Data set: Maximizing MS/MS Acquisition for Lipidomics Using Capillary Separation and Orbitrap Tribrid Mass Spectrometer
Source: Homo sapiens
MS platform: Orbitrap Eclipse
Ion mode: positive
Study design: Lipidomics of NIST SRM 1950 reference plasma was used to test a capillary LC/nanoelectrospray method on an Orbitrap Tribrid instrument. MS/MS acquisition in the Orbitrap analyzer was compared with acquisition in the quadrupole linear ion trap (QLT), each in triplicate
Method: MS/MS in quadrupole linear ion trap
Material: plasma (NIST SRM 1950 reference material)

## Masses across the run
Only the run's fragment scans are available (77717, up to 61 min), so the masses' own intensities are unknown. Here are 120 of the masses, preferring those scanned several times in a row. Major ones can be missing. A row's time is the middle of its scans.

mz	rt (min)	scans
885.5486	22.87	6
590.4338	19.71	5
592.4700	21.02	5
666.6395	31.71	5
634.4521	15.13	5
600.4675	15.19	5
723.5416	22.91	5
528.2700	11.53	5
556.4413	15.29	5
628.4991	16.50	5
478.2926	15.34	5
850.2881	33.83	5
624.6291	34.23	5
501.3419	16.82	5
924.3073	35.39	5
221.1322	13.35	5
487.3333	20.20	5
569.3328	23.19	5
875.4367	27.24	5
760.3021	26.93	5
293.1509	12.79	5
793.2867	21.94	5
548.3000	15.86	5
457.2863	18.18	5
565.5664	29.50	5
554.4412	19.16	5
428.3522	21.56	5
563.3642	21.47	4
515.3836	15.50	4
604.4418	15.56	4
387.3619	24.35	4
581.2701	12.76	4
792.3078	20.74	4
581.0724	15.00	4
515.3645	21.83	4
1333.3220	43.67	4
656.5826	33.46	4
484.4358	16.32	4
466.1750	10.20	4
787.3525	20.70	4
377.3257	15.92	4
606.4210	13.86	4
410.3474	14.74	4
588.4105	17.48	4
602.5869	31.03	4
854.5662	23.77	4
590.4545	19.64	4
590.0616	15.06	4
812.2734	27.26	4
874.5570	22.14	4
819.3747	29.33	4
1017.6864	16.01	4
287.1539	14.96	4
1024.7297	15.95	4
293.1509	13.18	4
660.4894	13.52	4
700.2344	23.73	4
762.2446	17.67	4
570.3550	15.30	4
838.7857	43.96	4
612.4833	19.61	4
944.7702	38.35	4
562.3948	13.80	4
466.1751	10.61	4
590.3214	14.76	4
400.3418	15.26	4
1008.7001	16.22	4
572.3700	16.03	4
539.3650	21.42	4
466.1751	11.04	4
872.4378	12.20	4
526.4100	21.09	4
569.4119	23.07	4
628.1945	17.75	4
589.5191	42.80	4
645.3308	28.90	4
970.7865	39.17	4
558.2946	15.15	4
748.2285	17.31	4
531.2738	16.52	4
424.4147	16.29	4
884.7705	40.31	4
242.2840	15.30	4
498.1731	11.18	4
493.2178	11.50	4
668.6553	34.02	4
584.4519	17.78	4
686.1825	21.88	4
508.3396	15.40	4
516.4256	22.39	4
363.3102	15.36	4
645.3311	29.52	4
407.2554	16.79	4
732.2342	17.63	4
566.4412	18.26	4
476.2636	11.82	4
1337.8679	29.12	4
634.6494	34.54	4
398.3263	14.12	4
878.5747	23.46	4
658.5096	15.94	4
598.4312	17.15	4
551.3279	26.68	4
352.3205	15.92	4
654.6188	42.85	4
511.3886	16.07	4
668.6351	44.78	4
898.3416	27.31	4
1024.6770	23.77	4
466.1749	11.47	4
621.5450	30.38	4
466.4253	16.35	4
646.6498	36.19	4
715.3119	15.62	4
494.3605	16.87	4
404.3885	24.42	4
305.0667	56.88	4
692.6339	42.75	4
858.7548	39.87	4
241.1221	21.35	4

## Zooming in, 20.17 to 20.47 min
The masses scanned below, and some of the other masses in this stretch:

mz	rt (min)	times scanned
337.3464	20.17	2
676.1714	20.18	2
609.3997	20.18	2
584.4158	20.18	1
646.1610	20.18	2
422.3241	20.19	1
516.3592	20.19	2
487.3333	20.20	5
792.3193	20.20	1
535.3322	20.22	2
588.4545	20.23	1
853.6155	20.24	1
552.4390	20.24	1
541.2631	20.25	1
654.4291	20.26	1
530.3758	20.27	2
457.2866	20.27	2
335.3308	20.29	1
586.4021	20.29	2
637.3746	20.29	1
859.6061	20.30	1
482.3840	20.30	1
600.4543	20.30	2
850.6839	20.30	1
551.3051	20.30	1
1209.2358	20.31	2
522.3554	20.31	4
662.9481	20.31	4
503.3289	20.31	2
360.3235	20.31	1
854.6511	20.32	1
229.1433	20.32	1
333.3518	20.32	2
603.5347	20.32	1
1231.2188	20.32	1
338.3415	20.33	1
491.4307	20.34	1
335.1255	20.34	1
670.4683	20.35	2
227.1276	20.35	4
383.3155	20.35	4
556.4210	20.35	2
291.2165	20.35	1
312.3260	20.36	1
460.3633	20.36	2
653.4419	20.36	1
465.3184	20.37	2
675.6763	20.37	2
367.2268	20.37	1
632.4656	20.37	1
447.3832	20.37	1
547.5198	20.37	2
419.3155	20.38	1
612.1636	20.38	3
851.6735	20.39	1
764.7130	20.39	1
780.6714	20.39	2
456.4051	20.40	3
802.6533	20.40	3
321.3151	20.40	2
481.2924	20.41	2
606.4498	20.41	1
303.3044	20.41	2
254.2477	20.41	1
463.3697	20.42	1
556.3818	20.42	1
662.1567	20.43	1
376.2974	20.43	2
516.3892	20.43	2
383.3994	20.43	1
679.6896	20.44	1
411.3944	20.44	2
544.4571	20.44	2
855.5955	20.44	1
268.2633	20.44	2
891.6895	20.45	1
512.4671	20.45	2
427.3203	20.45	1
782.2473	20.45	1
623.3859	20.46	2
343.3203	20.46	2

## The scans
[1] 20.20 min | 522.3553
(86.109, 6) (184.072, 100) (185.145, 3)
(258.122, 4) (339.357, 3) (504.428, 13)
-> Composition C26H53NO7P+; not identified further. Estimated probability 0.93.
Fragment ions: 184.072 = C5H15NO4P+

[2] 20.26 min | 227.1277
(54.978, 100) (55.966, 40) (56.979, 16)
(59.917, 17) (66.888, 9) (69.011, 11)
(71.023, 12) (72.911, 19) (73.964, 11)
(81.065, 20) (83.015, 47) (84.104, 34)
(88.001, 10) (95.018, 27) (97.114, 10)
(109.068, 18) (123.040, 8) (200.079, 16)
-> Composition C12H19O4+; not identified further. A better scan would help confirm this. Much of the strong signal is not assigned to this ion.

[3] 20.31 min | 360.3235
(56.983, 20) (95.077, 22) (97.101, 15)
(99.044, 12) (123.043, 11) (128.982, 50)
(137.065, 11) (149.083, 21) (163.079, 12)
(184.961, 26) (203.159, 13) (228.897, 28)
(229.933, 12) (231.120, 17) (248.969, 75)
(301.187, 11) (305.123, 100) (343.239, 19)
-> Best ion formula, uncertain: C22H43NNaO+. Another ion of the same compound would help confirm this. Much of the strong signal is not assigned to this ion.

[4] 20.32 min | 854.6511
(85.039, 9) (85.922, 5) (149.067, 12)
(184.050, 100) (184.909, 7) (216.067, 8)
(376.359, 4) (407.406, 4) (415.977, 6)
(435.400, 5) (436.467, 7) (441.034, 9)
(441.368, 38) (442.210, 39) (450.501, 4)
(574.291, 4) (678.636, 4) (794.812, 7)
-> Best ion formula, uncertain: C52H88NO8+. Another ion of the same compound would help confirm this.

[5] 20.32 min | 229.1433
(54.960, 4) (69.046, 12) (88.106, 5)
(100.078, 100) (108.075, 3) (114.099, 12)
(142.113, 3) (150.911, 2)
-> Best ion formula, uncertain: C12H21O4+. Another ion of the same compound would help confirm this. Much of the strong signal is not assigned to this ion.

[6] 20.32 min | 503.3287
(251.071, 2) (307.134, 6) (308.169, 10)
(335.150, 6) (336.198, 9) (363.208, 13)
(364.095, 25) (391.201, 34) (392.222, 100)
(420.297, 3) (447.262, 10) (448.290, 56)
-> Composition C30H48O4P+; not identified further. A better scan would help confirm this. Much of the strong signal is not assigned to this ion.

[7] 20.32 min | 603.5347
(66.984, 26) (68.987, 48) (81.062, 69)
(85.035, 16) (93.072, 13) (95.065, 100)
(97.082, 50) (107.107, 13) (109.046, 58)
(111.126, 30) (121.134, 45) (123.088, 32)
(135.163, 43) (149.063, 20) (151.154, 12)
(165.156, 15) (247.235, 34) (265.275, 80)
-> Best ion formula, uncertain: C39H71O4+.

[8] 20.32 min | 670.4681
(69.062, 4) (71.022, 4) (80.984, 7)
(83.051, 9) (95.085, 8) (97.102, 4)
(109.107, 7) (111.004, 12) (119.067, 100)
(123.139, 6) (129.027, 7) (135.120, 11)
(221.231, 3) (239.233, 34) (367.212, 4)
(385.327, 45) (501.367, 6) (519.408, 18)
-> Best ion formula, uncertain: C40H64NO7+. A better scan would help confirm this. Much of the strong signal is not assigned to this ion.

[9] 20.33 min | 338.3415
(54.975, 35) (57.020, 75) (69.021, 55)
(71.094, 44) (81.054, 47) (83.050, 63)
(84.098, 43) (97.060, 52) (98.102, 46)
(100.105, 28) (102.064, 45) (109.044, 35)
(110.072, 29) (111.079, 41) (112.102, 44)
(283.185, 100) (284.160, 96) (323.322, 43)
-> Composition C22H44NO+; not identified further. A better scan would help confirm this. Much of the strong signal is not assigned to this ion.

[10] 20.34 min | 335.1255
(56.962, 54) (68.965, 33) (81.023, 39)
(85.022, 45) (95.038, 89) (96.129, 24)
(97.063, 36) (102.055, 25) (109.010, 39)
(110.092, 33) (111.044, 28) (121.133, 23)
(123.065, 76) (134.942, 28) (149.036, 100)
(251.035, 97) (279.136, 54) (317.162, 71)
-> Not annotated.

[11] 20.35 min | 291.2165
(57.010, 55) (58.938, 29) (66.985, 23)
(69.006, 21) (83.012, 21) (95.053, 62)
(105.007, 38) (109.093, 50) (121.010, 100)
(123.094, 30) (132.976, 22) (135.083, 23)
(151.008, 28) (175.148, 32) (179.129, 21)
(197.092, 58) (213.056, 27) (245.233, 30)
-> Unknown.

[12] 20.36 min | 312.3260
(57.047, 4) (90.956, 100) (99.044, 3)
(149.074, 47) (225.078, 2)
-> Composition C20H42NO+; not identified further. A better scan would help confirm this. Much of the strong signal is not assigned to this ion.

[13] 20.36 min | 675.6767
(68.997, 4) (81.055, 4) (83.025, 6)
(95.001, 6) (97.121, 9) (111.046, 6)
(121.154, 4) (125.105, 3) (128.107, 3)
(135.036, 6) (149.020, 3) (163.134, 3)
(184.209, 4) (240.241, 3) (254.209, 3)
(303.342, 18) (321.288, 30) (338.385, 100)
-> Composition C44H87N2O2+; not identified further. A better scan would help confirm this. Much of the strong signal is not assigned to this ion.

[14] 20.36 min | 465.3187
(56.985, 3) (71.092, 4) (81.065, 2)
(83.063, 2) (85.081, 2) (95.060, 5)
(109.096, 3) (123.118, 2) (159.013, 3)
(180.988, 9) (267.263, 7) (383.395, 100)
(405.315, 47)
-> Composition C25H46NaO6+; not identified further. A better scan would help confirm this.

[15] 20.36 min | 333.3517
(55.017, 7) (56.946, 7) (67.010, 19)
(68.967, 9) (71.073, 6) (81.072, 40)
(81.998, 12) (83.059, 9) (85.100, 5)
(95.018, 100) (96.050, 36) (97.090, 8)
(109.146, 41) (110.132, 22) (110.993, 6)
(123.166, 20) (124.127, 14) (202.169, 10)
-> Composition C24H45+; not identified further. A better scan would help confirm this. Much of the strong signal is not assigned to this ion.

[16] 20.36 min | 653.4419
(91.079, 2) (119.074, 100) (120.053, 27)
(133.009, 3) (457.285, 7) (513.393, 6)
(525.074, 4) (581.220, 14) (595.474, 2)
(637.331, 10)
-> Best ion formula, uncertain: C40H61O7+. Another ion of the same compound would help confirm this. Much of the strong signal is not assigned to this ion.

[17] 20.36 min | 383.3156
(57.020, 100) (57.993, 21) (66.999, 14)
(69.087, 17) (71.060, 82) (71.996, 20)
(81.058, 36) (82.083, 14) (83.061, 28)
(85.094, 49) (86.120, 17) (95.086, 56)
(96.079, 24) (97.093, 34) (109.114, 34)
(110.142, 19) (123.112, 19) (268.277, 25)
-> Composition C23H43O4+; not identified further. A better scan would help confirm this. Much of the strong signal is not assigned to this ion.

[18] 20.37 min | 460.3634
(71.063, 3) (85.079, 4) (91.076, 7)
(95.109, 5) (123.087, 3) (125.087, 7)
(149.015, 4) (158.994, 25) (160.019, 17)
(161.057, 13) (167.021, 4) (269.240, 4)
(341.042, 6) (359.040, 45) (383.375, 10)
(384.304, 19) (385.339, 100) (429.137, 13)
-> Composition C25H50NO6+; not identified further. A better scan would help confirm this.

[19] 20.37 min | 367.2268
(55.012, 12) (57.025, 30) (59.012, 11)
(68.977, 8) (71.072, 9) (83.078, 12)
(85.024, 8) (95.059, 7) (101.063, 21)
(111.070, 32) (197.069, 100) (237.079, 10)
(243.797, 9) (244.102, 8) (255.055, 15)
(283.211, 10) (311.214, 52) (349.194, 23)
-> Composition C24H31O3+; not identified further. A better scan would help confirm this. Much of the strong signal is not assigned to this ion.

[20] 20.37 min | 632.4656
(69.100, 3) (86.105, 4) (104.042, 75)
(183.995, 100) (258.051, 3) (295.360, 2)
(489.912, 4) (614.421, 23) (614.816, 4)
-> Best ion formula, uncertain: C34H67NO7P+.

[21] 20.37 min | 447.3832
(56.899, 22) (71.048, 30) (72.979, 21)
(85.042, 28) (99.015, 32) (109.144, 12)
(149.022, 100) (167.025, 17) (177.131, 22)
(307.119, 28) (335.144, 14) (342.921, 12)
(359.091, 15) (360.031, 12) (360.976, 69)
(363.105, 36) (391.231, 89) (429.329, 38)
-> Best ion formula, uncertain: C29H51O3+. Much of the strong signal is not assigned to this ion.

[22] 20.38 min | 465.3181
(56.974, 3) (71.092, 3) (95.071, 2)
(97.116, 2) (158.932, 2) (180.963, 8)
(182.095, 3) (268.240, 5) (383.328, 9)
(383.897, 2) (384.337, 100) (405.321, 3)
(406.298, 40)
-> Composition C25H46NaO6+; not identified further. A better scan would help confirm this.

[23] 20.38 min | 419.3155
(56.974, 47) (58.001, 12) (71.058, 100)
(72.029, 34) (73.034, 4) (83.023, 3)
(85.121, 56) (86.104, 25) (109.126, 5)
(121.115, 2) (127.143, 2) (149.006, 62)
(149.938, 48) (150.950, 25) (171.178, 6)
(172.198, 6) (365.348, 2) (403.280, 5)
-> Composition C26H43O4+; not identified further. A better scan would help confirm this. Much of the strong signal is not assigned to this ion.

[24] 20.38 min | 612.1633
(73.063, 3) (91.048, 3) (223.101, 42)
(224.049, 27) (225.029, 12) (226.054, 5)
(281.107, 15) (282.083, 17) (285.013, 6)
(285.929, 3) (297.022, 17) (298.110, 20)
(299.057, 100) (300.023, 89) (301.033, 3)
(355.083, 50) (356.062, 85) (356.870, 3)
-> Reads as siloxane background ion. A better scan would help confirm this. Estimated probability 0.93.

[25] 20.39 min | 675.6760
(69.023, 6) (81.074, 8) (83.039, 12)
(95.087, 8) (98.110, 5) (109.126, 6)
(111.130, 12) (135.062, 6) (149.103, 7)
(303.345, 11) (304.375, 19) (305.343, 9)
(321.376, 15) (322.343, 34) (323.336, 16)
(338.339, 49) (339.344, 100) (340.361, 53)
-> Composition C44H87N2O2+; not identified further. A better scan would help confirm this. Much of the strong signal is not assigned to this ion.

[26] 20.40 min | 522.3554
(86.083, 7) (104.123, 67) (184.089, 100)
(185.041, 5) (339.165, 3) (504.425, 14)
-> Composition C26H53NO7P+; not identified further. Estimated probability 0.98. Class: Glycerophospholipids. A better scan would help confirm this.

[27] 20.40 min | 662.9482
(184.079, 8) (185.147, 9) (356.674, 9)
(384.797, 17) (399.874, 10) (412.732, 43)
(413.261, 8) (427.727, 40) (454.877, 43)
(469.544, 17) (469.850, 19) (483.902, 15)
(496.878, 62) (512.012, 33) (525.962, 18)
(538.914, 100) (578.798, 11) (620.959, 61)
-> Reads as inorganic or metal-containing ion. Estimated probability 0.65.

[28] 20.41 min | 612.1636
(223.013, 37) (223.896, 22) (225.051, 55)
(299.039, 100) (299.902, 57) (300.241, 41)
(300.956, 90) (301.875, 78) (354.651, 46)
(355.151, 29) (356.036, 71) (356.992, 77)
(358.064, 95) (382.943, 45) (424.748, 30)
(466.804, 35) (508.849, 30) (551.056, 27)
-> Reads as siloxane background ion. A better scan would help confirm this. Estimated probability 0.93.

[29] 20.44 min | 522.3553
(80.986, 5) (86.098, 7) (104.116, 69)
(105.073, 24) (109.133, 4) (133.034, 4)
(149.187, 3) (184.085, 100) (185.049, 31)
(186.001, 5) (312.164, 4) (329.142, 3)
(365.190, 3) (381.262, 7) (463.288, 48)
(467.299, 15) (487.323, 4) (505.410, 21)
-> Best ion formula, uncertain: C26H53NO7P+. Much of the strong signal is not assigned to this ion.

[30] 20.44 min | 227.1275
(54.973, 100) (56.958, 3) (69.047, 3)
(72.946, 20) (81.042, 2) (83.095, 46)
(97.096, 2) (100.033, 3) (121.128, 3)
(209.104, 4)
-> Composition C12H19O4+; not identified further. A better scan would help confirm this. Much of the strong signal is not assigned to this ion.

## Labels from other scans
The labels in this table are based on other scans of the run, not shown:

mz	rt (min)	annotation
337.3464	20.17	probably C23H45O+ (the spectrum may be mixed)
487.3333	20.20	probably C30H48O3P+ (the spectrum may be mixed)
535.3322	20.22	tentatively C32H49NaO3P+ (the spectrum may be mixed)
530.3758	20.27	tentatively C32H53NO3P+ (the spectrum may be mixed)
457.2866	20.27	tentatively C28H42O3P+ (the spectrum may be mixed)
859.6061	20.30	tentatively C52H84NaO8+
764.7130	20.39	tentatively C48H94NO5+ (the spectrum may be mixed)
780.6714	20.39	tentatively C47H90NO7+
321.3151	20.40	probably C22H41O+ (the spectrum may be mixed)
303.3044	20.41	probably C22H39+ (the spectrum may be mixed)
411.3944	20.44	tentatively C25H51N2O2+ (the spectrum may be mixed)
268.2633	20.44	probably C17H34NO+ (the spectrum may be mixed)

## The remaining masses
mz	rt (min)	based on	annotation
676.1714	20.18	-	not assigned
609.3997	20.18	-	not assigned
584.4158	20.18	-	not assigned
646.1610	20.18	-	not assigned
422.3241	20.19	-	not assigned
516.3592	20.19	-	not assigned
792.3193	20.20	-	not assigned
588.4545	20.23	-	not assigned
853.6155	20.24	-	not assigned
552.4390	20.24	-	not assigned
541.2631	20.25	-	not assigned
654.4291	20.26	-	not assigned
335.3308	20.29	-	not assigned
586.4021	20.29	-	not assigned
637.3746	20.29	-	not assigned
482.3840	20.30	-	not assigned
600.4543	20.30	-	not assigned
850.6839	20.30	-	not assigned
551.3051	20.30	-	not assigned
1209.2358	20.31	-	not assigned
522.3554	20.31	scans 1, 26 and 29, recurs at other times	C26H53NO7P+ (perhaps background, or a peak's tail)
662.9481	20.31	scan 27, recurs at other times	probably an inorganic or metal-containing ion (perhaps background, or a peak's tail)
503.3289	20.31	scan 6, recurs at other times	probably C30H48O4P+ (the spectrum may be mixed) (perhaps background, or a peak's tail)
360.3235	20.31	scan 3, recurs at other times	tentatively C22H43NNaO+ (the spectrum may be mixed) (perhaps background, or a peak's tail)
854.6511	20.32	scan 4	tentatively C52H88NO8+
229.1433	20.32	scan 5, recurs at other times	tentatively C12H21O4+ (the spectrum may be mixed) (perhaps background, or a peak's tail)
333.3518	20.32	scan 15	probably C24H45+ (the spectrum may be mixed)
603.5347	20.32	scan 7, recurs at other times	tentatively C39H71O4+ (perhaps background, or a peak's tail)
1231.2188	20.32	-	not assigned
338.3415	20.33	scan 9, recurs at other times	probably C22H44NO+ (the spectrum may be mixed) (perhaps background, or a peak's tail)
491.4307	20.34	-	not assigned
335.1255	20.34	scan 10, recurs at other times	not assigned (perhaps background, or a peak's tail)
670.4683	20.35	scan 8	tentatively C40H64NO7+ (the spectrum may be mixed)
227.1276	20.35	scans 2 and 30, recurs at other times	probably C12H19O4+ (the spectrum may be mixed) (perhaps background, or a peak's tail)
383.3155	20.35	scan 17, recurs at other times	probably C23H43O4+ (the spectrum may be mixed) (perhaps background, or a peak's tail)
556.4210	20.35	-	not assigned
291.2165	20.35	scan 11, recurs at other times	not assigned (perhaps background, or a peak's tail)
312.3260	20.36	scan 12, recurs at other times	probably C20H42NO+ (the spectrum may be mixed) (perhaps background, or a peak's tail)
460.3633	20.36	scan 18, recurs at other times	probably C25H50NO6+ (perhaps background, or a peak's tail)
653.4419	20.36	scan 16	tentatively C40H61O7+ (the spectrum may be mixed)
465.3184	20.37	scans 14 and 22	probably C25H46NaO6+
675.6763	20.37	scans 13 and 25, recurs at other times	probably C44H87N2O2+ (the spectrum may be mixed) (perhaps background, or a peak's tail)
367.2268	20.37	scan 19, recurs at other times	probably C24H31O3+ (the spectrum may be mixed) (perhaps background, or a peak's tail)
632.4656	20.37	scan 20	tentatively C34H67NO7P+
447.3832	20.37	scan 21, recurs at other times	tentatively C29H51O3+ (the spectrum may be mixed) (perhaps background, or a peak's tail)
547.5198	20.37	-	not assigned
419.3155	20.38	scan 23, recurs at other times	probably C26H43O4+ (the spectrum may be mixed) (perhaps background, or a peak's tail)
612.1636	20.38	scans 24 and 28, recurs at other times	probably a siloxane background ion (perhaps background, or a peak's tail)
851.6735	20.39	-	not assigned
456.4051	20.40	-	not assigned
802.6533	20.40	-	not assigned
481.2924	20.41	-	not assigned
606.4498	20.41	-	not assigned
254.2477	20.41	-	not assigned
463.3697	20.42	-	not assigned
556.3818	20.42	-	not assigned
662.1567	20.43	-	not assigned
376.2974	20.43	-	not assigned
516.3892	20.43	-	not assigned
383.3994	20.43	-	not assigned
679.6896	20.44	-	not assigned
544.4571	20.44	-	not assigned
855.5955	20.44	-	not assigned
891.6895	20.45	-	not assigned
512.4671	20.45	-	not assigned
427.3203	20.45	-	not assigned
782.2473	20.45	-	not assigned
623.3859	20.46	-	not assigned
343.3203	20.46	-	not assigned